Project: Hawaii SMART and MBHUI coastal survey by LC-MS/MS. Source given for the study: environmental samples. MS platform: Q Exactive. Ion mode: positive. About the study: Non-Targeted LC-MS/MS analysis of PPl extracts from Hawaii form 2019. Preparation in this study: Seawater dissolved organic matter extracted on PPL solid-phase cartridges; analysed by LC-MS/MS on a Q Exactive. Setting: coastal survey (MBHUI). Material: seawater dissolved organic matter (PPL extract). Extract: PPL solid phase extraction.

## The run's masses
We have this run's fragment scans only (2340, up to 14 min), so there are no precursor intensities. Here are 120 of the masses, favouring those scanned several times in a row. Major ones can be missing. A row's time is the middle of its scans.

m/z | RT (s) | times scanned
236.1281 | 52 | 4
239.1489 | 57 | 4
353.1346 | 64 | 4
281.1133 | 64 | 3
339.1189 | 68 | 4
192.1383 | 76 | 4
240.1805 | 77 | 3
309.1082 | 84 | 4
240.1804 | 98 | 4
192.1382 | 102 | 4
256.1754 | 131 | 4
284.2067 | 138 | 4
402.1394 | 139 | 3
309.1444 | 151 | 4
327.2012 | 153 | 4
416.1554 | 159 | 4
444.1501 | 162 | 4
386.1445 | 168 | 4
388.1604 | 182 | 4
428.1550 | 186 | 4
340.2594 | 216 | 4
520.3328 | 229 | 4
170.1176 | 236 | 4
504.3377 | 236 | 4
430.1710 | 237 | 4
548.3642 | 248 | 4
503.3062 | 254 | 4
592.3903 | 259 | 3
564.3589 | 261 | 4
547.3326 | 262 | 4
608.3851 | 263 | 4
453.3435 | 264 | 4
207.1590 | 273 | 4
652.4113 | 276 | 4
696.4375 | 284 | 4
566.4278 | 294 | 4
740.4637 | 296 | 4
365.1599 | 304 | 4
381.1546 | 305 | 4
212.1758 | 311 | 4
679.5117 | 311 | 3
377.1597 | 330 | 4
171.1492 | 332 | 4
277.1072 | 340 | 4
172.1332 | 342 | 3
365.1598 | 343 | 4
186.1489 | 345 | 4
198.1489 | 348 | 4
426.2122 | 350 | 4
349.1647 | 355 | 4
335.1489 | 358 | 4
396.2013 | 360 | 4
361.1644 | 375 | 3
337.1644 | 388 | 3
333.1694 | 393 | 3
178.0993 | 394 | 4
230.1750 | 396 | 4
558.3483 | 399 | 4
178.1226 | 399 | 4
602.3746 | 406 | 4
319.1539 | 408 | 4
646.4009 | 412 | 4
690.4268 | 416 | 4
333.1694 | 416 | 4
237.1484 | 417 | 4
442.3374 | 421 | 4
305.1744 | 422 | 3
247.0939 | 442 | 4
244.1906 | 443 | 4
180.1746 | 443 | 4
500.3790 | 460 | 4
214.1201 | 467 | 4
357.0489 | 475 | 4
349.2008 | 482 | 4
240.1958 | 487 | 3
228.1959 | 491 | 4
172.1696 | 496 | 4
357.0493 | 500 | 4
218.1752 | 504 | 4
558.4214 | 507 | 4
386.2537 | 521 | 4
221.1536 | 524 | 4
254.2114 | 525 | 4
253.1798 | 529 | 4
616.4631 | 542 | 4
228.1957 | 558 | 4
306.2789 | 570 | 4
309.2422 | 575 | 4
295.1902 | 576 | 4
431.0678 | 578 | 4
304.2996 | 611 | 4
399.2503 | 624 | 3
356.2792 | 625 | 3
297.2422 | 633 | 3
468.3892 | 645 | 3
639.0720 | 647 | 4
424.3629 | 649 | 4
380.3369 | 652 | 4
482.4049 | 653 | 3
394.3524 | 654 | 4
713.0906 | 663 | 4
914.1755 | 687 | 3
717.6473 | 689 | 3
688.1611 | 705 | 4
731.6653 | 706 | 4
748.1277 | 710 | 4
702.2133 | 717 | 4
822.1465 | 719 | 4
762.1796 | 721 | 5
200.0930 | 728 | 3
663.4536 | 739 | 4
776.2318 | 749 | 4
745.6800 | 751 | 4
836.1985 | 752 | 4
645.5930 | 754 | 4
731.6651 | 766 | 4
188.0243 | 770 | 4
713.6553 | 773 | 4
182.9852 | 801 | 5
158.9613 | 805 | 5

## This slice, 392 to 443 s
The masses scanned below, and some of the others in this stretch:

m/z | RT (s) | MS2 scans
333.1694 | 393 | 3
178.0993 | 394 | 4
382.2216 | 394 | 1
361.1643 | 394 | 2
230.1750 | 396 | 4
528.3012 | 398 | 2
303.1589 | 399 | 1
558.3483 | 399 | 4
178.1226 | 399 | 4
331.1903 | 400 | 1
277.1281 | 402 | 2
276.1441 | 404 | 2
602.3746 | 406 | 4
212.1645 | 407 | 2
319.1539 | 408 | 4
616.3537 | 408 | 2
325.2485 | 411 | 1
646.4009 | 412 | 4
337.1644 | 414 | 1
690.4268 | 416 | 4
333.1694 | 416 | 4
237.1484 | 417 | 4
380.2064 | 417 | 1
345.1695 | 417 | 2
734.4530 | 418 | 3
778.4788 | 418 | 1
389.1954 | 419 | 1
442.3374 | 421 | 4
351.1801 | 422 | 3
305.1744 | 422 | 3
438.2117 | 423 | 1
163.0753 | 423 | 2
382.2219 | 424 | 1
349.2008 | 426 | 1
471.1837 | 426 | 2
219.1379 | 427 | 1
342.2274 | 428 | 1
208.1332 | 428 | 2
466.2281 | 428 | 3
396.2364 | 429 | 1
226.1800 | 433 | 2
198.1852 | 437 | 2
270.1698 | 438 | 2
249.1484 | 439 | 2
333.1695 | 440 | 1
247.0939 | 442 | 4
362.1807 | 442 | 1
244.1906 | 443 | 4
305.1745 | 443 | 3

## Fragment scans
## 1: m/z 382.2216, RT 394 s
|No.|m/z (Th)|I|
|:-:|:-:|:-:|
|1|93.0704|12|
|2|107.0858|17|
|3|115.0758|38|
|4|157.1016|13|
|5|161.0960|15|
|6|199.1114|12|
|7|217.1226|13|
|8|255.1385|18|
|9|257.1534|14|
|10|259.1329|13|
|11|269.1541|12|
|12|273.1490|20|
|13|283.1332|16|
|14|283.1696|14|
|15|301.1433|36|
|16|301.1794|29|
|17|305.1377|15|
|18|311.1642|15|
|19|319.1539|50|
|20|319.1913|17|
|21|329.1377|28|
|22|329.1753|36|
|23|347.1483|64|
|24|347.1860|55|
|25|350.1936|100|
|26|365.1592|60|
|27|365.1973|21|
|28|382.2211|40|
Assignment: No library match. No formula scored well. Mass differences fit NH3 to 365.1973, H2O + NH3 to 347.1860. By mass alone: 157.1016 C12H13+, 115.0758 C6H11O2+, 107.0858 C8H11+, 93.0704 C7H9+.

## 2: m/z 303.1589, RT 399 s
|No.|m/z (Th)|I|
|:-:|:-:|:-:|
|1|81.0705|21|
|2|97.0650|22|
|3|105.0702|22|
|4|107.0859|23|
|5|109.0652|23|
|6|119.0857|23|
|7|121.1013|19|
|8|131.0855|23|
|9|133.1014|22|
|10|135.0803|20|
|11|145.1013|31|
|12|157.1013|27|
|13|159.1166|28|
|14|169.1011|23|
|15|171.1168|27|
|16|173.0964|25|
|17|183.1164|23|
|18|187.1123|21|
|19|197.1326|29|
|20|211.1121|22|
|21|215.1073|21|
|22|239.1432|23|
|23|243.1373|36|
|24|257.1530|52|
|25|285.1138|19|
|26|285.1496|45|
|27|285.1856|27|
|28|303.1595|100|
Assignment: The ion is C18H23O4+. Confidence 1.00.
Peaks: 81.0705 C6H9+; 97.0650 C6H9O+; 105.0702 C8H9+; 107.0859 C8H11+; 109.0652 C7H9O+; 119.0857 C9H11+; 121.1013 C9H13+; 131.0855 C10H11+; 133.1014 C10H13+; 135.0803 C9H11O+; 145.1013 C11H13+; 157.1013 C12H13+; 159.1166 C12H15+; 169.1011 C13H13+; 171.1168 C13H15+; 173.0964 C12H13O+; 183.1164 C14H15+; 187.1123 C13H15O+; 197.1326 C15H17+; 211.1121 C15H15O+ (loss of C3H8O3); 215.1073 C14H15O2+ (loss of C4H8O2); 239.1432 C17H19O+ (loss of CH2O2 + H2O); 285.1496 C18H21O3+ (loss of H2O); 303.1595 C18H23O4+ (precursor)

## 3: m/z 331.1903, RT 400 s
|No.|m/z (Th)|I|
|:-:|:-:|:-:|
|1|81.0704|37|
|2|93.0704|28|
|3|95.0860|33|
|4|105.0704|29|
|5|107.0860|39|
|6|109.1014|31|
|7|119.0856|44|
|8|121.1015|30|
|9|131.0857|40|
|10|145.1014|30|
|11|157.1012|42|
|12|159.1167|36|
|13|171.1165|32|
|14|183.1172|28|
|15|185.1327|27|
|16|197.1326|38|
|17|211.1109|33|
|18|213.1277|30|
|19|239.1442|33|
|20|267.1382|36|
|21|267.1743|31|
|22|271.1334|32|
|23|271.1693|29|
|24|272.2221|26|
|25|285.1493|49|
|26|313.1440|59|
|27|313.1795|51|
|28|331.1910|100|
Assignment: The ion is C20H27O4+. Confidence 1.00.
Peaks: 81.0704 C6H9+; 93.0704 C7H9+; 95.0860 C7H11+; 105.0704 C8H9+; 107.0860 C8H11+; 109.1014 C8H13+; 119.0856 C9H11+; 121.1015 C9H13+; 131.0857 C10H11+; 145.1014 C11H13+; 157.1012 C12H13+; 159.1167 C12H15+; 171.1165 C13H15+; 183.1172 C14H15+; 185.1327 C14H17+; 197.1326 C15H17+; 213.1277 C15H17O+; 239.1442 C17H19O+ (loss of C3H8O3); 267.1382 C18H19O2+; 267.1743 C19H23O+ (loss of CH2O2 + H2O); 271.1334 C17H19O3+ (loss of C3H8O); 271.1693 C18H23O2+ (loss of C2H4O2); 285.1493 C18H21O3+ (loss of C2H6O); 331.1910 C20H27O4+ (precursor)

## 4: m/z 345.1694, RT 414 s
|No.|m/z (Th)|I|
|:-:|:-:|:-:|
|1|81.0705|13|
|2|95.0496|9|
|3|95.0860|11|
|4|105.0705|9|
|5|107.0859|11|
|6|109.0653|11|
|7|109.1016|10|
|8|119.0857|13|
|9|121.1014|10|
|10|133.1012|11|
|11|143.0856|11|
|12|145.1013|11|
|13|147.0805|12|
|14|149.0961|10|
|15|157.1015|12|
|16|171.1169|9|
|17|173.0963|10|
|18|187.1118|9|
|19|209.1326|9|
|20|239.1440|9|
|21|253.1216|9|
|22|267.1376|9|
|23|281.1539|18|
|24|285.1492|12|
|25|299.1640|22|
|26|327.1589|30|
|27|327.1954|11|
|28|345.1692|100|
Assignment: The ion is C20H25O5+. Possibly formed in the source. Confidence 1.00.
Peaks: 81.0705 C6H9+; 95.0496 C6H7O+; 95.0860 C7H11+; 105.0705 C8H9+; 107.0859 C8H11+; 109.0653 C7H9O+; 109.1016 C8H13+; 119.0857 C9H11+; 121.1014 C9H13+; 133.1012 C10H13+; 143.0856 C11H11+; 145.1013 C11H13+; 147.0805 C10H11O+; 149.0961 C10H13O+; 157.1015 C12H13+; 171.1169 C13H15+; 173.0963 C12H13O+; 187.1118 C13H15O+; 209.1326 C16H17+; 239.1440 C17H19O+; 281.1539 C19H21O2+ (loss of CH2O2 + H2O); 285.1492 C18H21O3+ (loss of C2H4O2); 299.1640 C19H23O3+ (loss of CH2O2); 327.1589 C20H23O4+ (loss of H2O); 345.1692 C20H25O5+ (precursor)

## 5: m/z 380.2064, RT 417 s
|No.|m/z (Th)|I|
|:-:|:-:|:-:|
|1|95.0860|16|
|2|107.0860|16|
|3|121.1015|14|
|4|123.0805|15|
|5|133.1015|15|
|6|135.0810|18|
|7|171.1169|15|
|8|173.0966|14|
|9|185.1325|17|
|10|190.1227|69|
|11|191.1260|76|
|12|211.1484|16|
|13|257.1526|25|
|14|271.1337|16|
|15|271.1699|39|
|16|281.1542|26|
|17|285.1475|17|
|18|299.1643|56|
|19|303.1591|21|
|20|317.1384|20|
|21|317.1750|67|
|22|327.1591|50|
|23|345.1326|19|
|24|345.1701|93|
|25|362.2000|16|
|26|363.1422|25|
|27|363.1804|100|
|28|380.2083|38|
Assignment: The ion is C20H30NO6+. Confidence 0.99.
Peaks: 95.0860 C7H11+; 107.0860 C8H11+; 121.1015 C9H13+; 123.0805 C8H11O+; 133.1015 C10H13+; 135.0810 C9H11O+; 171.1169 C13H15+; 173.0966 C12H13O+; 185.1325 C14H17+; 190.1227 C12H16NO+; 211.1484 C16H19+; 271.1337 C17H19O3+; 271.1699 C18H23O2+; 281.1542 C19H21O2+; 299.1643 C19H23O3+; 303.1591 C18H23O4+ (loss of C2H7NO2); 317.1384 C18H21O5+; 317.1750 C19H25O4+ (loss of CH5NO2); 327.1591 C20H23O4+ (loss of 2 H2O + NH3); 345.1701 C20H25O5+ (loss of H2O + NH3); 363.1804 C20H27O6+ (loss of NH3); 380.2083 C20H30NO6+ (precursor)

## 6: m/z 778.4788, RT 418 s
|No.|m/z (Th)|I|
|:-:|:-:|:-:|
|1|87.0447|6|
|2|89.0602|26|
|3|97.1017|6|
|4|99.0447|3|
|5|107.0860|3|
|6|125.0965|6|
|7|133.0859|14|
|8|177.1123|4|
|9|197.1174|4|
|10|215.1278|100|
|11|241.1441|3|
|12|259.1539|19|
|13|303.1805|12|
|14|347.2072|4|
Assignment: C35H72NO17+; most likely C35H68O17 as [M+NH4]+. No structure assigned. Confidence 0.99.
Chance of each structure for C35H68O17 [M+NH4]+: O=C(O)CCCCCCCC(=O)OCCOCCOCCOCCOCCOCCOCCOCCOCCOCCOCCOCCOCCO (in silico): 22%; other: 78%
Peaks: 87.0447 C4H7O2+; 89.0602 C4H9O2+; 97.1017 C7H13+; 125.0965 C8H13O+; 133.0859 C6H13O3+; 215.1278 C11H19O4+; 259.1539 C13H23O5+; 303.1805 C15H27O6+; 347.2072 C17H31O7+

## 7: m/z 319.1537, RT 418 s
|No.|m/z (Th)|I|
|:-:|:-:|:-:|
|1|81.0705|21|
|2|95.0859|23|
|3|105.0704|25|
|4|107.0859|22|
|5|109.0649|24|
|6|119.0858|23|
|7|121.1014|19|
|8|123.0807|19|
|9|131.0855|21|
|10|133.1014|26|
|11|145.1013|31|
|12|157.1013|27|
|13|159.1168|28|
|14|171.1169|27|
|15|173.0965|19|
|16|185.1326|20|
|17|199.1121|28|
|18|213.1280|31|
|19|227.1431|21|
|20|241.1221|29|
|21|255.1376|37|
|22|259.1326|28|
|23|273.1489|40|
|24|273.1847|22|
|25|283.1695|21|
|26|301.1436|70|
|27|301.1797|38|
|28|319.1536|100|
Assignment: C18H23O5+; most likely C18H22O5 as [M+H]+. No structure assigned. Confidence 0.87.
Peaks: 81.0705 C6H9+; 95.0859 C7H11+; 105.0704 C8H9+; 107.0859 C8H11+; 109.0649 C7H9O+; 119.0858 C9H11+; 121.1014 C9H13+; 123.0807 C8H11O+; 131.0855 C10H11+; 133.1014 C10H13+; 145.1013 C11H13+; 157.1013 C12H13+; 159.1168 C12H15+; 171.1169 C13H15+; 173.0965 C12H13O+; 185.1326 C14H17+; 199.1121 C14H15O+; 213.1280 C15H17O+; 227.1431 C16H19O+ (loss of C2H4O4); 241.1221 C16H17O2+ (loss of C2H6O3); 259.1326 C16H19O3+ (loss of C2H4O2); 273.1489 C17H21O3+ (loss of CH2O2); 301.1436 C18H21O4+ (loss of H2O); 319.1536 C18H23O5+ (precursor)

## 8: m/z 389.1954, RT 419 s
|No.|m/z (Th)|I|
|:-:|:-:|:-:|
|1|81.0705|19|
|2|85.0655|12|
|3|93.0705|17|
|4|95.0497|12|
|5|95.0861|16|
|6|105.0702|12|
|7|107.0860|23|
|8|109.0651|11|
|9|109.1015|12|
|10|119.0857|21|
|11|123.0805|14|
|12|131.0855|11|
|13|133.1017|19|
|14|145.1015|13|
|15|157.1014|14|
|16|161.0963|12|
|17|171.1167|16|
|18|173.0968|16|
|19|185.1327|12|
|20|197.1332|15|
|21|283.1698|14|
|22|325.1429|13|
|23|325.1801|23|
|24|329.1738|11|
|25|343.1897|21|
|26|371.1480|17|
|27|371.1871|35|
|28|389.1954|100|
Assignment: The ion is C22H29O6+. Confidence 1.00.
Peaks: 81.0705 C6H9+; 85.0655 C5H9O+; 93.0705 C7H9+; 95.0497 C6H7O+; 95.0861 C7H11+; 105.0702 C8H9+; 107.0860 C8H11+; 109.0651 C7H9O+; 109.1015 C8H13+; 119.0857 C9H11+; 123.0805 C8H11O+; 131.0855 C10H11+; 133.1017 C10H13+; 145.1015 C11H13+; 157.1014 C12H13+; 161.0963 C11H13O+; 171.1167 C13H15+; 173.0968 C12H13O+; 185.1327 C14H17+; 197.1332 C15H17+; 283.1698 C19H23O2+; 325.1801 C21H25O3+ (loss of CH2O2 + H2O); 371.1871 C22H27O5+ (loss of H2O); 389.1954 C22H29O6+ (precursor)

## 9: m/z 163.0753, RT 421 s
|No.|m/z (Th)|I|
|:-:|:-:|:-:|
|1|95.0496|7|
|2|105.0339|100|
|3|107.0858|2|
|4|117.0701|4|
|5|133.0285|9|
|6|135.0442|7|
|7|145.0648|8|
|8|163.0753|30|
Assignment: The ion is C10H11O2+. Confidence 1.00.
Peaks: 95.0496 C6H7O+ (loss of C4H4O); 105.0339 C7H5O+ (loss of C3H6O); 117.0701 C9H9+ (loss of CH2O2); 133.0285 C8H5O2+ (loss of C2H6); 135.0442 C8H7O2+ (loss of C2H4); 145.0648 C10H9O+ (loss of H2O); 163.0753 C10H11O2+ (precursor)

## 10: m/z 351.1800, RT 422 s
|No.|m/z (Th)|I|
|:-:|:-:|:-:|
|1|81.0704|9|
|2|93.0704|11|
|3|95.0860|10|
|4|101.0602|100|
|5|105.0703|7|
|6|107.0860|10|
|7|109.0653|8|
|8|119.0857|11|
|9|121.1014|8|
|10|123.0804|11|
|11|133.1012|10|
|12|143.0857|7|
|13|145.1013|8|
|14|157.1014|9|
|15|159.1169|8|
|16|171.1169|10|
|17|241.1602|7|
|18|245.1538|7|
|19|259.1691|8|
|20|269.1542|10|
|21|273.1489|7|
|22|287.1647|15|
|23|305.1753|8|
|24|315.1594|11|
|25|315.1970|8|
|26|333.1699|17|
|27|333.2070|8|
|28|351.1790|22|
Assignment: C19H27O6+; most likely C19H26O6 as [M+H]+. No structure assigned. Confidence 0.87.
Peaks: 81.0704 C6H9+; 93.0704 C7H9+; 95.0860 C7H11+; 101.0602 C5H9O2+; 105.0703 C8H9+; 107.0860 C8H11+; 109.0653 C7H9O+; 119.0857 C9H11+; 121.1014 C9H13+; 123.0804 C8H11O+; 133.1012 C10H13+; 143.0857 C11H11+; 145.1013 C11H13+; 157.1014 C12H13+; 159.1169 C12H15+; 171.1169 C13H15+; 241.1602 C17H21O+; 245.1538 C16H21O2+; 259.1691 C17H23O2+ (loss of C2H4O4); 269.1542 C18H21O2+; 273.1489 C17H21O3+ (loss of C2H6O3); 287.1647 C18H23O3+ (loss of CH2O2 + H2O); 305.1753 C18H25O4+ (loss of CH2O2); 315.1594 C19H23O4+ (loss of 2 H2O); 333.1699 C19H25O5+ (loss of H2O); 351.1790 C19H27O6+ (precursor)

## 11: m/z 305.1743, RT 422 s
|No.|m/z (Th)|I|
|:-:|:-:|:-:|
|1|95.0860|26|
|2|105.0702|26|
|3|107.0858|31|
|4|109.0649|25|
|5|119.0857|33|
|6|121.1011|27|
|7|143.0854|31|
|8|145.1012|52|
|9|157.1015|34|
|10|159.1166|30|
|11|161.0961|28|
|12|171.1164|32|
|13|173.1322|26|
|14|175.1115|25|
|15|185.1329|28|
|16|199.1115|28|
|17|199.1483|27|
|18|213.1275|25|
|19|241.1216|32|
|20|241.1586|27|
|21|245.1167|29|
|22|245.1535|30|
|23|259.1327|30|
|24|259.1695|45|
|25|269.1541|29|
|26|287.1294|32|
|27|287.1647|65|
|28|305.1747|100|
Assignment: The ion is C18H25O4+. Confidence 1.00.
Peaks: 95.0860 C7H11+; 105.0702 C8H9+; 107.0858 C8H11+; 109.0649 C7H9O+; 119.0857 C9H11+; 121.1011 C9H13+; 143.0854 C11H11+; 145.1012 C11H13+; 157.1015 C12H13+; 159.1166 C12H15+; 161.0961 C11H13O+; 171.1164 C13H15+; 173.1322 C13H17+; 175.1115 C12H15O+; 185.1329 C14H17+; 199.1115 C14H15O+; 199.1483 C15H19+; 213.1275 C15H17O+ (loss of C3H8O3); 241.1586 C17H21O+ (loss of CH2O2 + H2O); 245.1535 C16H21O2+ (loss of C2H4O2); 259.1327 C16H19O3+ (loss of C2H6O); 259.1695 C17H23O2+ (loss of CH2O2); 269.1541 C18H21O2+ (loss of 2 H2O); 287.1647 C18H23O3+ (loss of H2O); 305.1747 C18H25O4+ (precursor)

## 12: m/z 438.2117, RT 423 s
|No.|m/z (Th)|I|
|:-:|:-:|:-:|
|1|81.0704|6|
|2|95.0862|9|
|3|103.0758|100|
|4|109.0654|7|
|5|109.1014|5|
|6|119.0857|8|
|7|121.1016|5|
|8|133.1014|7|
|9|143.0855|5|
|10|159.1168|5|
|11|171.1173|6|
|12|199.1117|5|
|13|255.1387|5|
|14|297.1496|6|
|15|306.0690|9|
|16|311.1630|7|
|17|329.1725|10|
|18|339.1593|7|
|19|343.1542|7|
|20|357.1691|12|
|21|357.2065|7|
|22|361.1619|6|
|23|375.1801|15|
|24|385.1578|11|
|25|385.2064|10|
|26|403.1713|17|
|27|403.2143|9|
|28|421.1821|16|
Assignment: C22H32NO8+; most likely C22H28O8 as [M+NH4]+. No structure assigned. Confidence 0.94.
Peaks: 81.0704 C6H9+; 95.0862 C7H11+; 103.0758 C5H11O2+; 109.0654 C7H9O+; 109.1014 C8H13+; 119.0857 C9H11+; 121.1016 C9H13+; 133.1014 C10H13+; 143.0855 C11H11+; 159.1168 C12H15+; 171.1173 C13H15+; 199.1117 C14H15O+; 255.1387 C17H19O2+; 297.1496 C19H21O3+; 339.1593 C21H23O4+; 343.1542 C20H23O5+; 375.1801 C21H27O6+ (loss of CH5NO2)

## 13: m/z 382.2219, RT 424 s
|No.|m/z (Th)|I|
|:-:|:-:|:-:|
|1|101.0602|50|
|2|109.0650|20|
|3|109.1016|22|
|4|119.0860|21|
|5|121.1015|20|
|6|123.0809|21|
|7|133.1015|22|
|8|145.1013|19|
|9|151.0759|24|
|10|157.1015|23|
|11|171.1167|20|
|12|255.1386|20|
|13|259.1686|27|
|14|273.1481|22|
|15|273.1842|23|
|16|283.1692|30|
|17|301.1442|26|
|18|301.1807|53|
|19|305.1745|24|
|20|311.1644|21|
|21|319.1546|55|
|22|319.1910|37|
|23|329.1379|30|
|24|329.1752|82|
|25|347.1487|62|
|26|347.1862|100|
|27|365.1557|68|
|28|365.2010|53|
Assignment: C20H32NO6+; most likely C20H28O6 as [M+NH4]+. No structure assigned. Confidence 0.94.
Peaks: 101.0602 C5H9O2+; 109.0650 C7H9O+; 109.1016 C8H13+; 119.0860 C9H11+; 121.1015 C9H13+; 123.0809 C8H11O+; 133.1015 C10H13+; 145.1013 C11H13+; 151.0759 C9H11O2+; 157.1015 C12H13+; 171.1167 C13H15+; 255.1386 C17H19O2+; 283.1692 C19H23O2+; 301.1442 C18H21O4+; 301.1807 C19H25O3+; 311.1644 C20H23O3+; 319.1546 C18H23O5+; 319.1910 C19H27O4+ (loss of CH5NO2); 329.1752 C20H25O4+ (loss of 2 H2O + NH3); 347.1862 C20H27O5+ (loss of H2O + NH3)

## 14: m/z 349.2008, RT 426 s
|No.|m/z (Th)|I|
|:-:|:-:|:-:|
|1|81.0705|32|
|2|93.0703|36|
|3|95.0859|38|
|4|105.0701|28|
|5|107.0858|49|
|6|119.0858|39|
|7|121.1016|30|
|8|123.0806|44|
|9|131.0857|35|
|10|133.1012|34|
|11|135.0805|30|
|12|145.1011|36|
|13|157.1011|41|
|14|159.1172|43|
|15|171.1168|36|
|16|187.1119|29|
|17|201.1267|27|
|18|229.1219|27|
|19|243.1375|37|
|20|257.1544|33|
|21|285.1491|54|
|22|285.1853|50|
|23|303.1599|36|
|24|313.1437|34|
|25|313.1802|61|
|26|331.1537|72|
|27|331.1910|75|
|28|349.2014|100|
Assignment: C20H29O5+; most likely C20H28O5 as [M+H]+. No structure assigned. Confidence 0.87.
Peaks: 81.0705 C6H9+; 93.0703 C7H9+; 95.0859 C7H11+; 105.0701 C8H9+; 107.0858 C8H11+; 119.0858 C9H11+; 121.1016 C9H13+; 123.0806 C8H11O+; 131.0857 C10H11+; 133.1012 C10H13+; 135.0805 C9H11O+; 145.1011 C11H13+; 157.1011 C12H13+; 159.1172 C12H15+; 171.1168 C13H15+; 187.1119 C13H15O+; 229.1219 C15H17O2+; 257.1544 C17H21O2+ (loss of C3H8O3); 285.1491 C18H21O3+; 285.1853 C19H25O2+ (loss of CH2O2 + H2O); 303.1599 C18H23O4+ (loss of C2H6O); 313.1802 C20H25O3+ (loss of 2 H2O); 331.1910 C20H27O4+ (loss of H2O); 349.2014 C20H29O5+ (precursor)

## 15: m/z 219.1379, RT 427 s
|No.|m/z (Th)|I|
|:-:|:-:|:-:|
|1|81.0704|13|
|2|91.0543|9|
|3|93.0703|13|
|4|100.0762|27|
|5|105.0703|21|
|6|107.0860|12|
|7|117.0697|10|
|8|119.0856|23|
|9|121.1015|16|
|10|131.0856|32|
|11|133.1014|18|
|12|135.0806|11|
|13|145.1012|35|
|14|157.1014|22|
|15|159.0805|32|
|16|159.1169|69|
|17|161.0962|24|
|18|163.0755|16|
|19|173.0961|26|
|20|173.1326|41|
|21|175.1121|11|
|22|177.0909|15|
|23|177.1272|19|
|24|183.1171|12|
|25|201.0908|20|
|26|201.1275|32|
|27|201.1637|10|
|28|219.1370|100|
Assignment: The ion is C14H19O2+. Confidence 1.00.
Peaks: 81.0704 C6H9+; 91.0543 C7H7+; 93.0703 C7H9+; 105.0703 C8H9+; 107.0860 C8H11+; 117.0697 C9H9+; 119.0856 C9H11+; 121.1015 C9H13+ (loss of C5H6O2); 131.0856 C10H11+ (loss of C4H8O2); 133.1014 C10H13+ (loss of C4H6O2); 135.0806 C9H11O+ (loss of C5H8O); 145.1012 C11H13+ (loss of C3H6O2); 157.1014 C12H13+ (loss of C2H6O2); 159.0805 C11H11O+ (loss of C3H8O); 159.1169 C12H15+ (loss of C2H4O2); 161.0962 C11H13O+ (loss of C3H6O); 163.0755 C10H11O2+ (loss of C4H8); 173.0961 C12H13O+ (loss of C2H6O); 173.1326 C13H17+ (loss of CH2O2); 175.1121 C12H15O+ (loss of C2H4O); 177.0909 C11H13O2+ (loss of C3H6); 177.1272 C12H17O+ (loss of C2H2O); 183.1171 C14H15+ (loss of 2 H2O); 201.1275 C14H17O+ (loss of H2O); 219.1370 C14H19O2+ (precursor)

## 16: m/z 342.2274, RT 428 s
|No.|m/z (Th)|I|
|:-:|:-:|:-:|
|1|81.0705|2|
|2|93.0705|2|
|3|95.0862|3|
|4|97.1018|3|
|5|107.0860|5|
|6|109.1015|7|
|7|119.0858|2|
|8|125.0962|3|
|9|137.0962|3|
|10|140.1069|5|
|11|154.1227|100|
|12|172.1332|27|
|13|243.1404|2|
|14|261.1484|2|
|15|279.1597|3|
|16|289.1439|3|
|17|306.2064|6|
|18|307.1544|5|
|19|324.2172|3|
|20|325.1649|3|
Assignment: C18H32NO5+; most likely C18H31NO5 as [M+H]+. No structure assigned. Confidence 0.90.
Peaks: 107.0860 C8H11+; 109.1015 C8H13+; 140.1069 C8H14NO+; 154.1227 C9H16NO+; 172.1332 C9H18NO2+; 306.2064 C18H28NO3+ (loss of 2 H2O)

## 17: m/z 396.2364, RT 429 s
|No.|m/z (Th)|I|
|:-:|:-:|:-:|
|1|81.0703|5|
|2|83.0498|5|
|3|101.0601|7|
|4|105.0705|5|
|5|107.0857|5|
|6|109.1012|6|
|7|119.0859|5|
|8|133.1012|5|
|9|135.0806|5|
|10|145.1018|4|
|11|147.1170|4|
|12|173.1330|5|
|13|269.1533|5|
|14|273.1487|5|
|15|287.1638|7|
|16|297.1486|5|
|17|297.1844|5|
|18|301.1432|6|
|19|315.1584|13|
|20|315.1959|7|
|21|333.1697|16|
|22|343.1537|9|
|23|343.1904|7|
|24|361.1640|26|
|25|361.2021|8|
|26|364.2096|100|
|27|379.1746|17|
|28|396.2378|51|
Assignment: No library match. No formula scored well. By mass alone: 135.0806 C9H11O+, 133.1012 C10H13+, 109.1012 C8H13+, 107.0857 C8H11+, 101.0601 C5H9O2+, 81.0703 C6H9+.

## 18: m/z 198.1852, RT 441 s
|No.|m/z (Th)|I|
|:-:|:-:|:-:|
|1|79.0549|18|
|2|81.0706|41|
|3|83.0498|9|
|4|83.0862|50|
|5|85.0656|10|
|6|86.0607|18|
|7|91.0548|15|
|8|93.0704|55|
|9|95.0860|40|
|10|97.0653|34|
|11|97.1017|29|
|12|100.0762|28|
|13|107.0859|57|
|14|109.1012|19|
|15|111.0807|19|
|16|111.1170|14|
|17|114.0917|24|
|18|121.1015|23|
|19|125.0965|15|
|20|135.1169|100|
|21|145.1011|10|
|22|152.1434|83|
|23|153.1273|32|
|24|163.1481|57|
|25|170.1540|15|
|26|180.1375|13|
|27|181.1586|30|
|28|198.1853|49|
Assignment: C12H24NO+; most likely C12H23NO as [M+H]+. No structure assigned. Confidence 0.93.
Peaks: 79.0549 C6H7+; 81.0706 C6H9+; 83.0498 C5H7O+; 83.0862 C6H11+; 85.0656 C5H9O+; 86.0607 C4H8NO+; 91.0548 C7H7+; 93.0704 C7H9+; 95.0860 C7H11+; 97.0653 C6H9O+; 97.1017 C7H13+; 100.0762 C5H10NO+ (loss of C7H14); 107.0859 C8H11+; 109.1012 C8H13+ (loss of C4H11NO); 111.0807 C7H11O+ (loss of C5H13N); 111.1170 C8H15+ (loss of C4H9NO); 114.0917 C6H12NO+ (loss of C6H12); 121.1015 C9H13+; 125.0965 C8H13O+ (loss of C4H11N); 135.1169 C10H15+; 152.1434 C10H18N+ (loss of C2H6O); 153.1273 C10H17O+ (loss of C2H7N); 163.1481 C12H19+ (loss of H2O + NH3); 170.1540 C10H20NO+ (loss of C2H4); 181.1586 C12H21O+ (loss of NH3); 198.1853 C12H24NO+ (precursor)

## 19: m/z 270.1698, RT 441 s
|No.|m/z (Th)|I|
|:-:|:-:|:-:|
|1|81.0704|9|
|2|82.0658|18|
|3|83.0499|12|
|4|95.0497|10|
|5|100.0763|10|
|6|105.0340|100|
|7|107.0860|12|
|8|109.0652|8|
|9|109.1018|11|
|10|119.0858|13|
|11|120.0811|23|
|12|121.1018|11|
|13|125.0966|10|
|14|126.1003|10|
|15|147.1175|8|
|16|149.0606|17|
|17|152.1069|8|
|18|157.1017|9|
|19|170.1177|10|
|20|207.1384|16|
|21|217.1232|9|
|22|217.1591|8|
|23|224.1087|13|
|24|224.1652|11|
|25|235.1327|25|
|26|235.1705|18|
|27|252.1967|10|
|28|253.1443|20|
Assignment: The ion is C14H24NO4+. Confidence 0.99.
Peaks: 81.0704 C6H9+; 83.0499 C5H7O+; 95.0497 C6H7O+; 105.0340 C7H5O+; 107.0860 C8H11+; 109.0652 C7H9O+; 109.1018 C8H13+; 119.0858 C9H11+; 121.1018 C9H13+; 125.0966 C8H13O+; 147.1175 C11H15+; 152.1069 C9H14NO+; 157.1017 C12H13+; 170.1177 C9H16NO2+; 207.1384 C13H19O2+ (loss of CH5NO2); 217.1232 C14H17O2+ (loss of 2 H2O + NH3); 224.1652 C13H22NO2+ (loss of CH2O2); 235.1327 C14H19O3+ (loss of H2O + NH3); 253.1443 C14H21O4+ (loss of NH3)

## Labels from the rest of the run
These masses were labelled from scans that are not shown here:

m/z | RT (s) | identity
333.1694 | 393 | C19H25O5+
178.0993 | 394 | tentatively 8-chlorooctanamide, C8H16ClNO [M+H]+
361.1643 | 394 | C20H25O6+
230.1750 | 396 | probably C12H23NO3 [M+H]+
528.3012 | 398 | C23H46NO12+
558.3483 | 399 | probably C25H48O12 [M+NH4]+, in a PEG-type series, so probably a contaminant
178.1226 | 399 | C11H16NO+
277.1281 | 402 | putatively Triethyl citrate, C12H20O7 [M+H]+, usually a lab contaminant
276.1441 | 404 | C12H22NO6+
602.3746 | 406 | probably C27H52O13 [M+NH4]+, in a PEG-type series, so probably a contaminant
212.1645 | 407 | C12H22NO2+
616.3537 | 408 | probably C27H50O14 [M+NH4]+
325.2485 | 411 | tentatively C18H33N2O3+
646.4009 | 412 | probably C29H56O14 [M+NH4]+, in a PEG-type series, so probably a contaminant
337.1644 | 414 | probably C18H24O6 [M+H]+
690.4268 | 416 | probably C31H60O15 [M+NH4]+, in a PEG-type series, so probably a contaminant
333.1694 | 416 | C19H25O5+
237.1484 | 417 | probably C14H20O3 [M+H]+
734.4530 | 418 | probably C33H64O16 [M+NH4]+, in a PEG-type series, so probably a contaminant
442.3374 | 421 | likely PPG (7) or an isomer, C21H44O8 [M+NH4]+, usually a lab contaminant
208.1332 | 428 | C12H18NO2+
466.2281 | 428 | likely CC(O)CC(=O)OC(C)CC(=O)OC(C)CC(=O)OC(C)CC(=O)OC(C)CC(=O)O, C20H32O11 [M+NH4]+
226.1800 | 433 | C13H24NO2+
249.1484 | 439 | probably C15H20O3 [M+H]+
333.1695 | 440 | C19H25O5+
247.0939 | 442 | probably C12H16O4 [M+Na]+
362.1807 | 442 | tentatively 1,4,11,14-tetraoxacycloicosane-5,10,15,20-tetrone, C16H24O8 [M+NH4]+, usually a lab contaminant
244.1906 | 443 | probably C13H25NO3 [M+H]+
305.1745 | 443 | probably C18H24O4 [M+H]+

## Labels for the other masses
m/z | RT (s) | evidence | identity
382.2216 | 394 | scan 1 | unknown
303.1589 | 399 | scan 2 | C18H23O4+
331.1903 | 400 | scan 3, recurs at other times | C20H27O4+ (perhaps background, or a peak's tail)
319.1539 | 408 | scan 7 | probably C18H22O5 [M+H]+
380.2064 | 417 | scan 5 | C20H30NO6+
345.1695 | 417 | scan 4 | C20H25O5+
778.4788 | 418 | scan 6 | probably C35H68O17 [M+NH4]+, in a PEG-type series, so probably a contaminant
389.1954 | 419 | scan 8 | C22H29O6+
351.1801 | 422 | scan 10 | probably C19H26O6 [M+H]+
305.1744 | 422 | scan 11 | C18H25O4+
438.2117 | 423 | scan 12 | probably C22H28O8 [M+NH4]+
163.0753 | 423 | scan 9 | C10H11O2+
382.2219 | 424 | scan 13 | probably C20H28O6 [M+NH4]+
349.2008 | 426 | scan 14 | probably C20H28O5 [M+H]+
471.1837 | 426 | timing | probably [M+Na]+ of the molecule that gives 466.2281 (C20H32O11)
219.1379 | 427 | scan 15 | C14H19O2+
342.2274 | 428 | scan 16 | probably C18H31NO5 [M+H]+
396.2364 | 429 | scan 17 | unknown
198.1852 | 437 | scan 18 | probably C12H23NO [M+H]+
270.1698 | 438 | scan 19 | C14H24NO4+

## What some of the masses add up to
- At 428 s, 2 masses probably come from one molecule, likely CC(O)CC(=O)OC(C)CC(=O)OC(C)CC(=O)OC(C)CC(=O)OC(C)CC(=O)O (C20H32O11): 466.2281 [M+NH4]+ and 471.1837 [M+Na]+.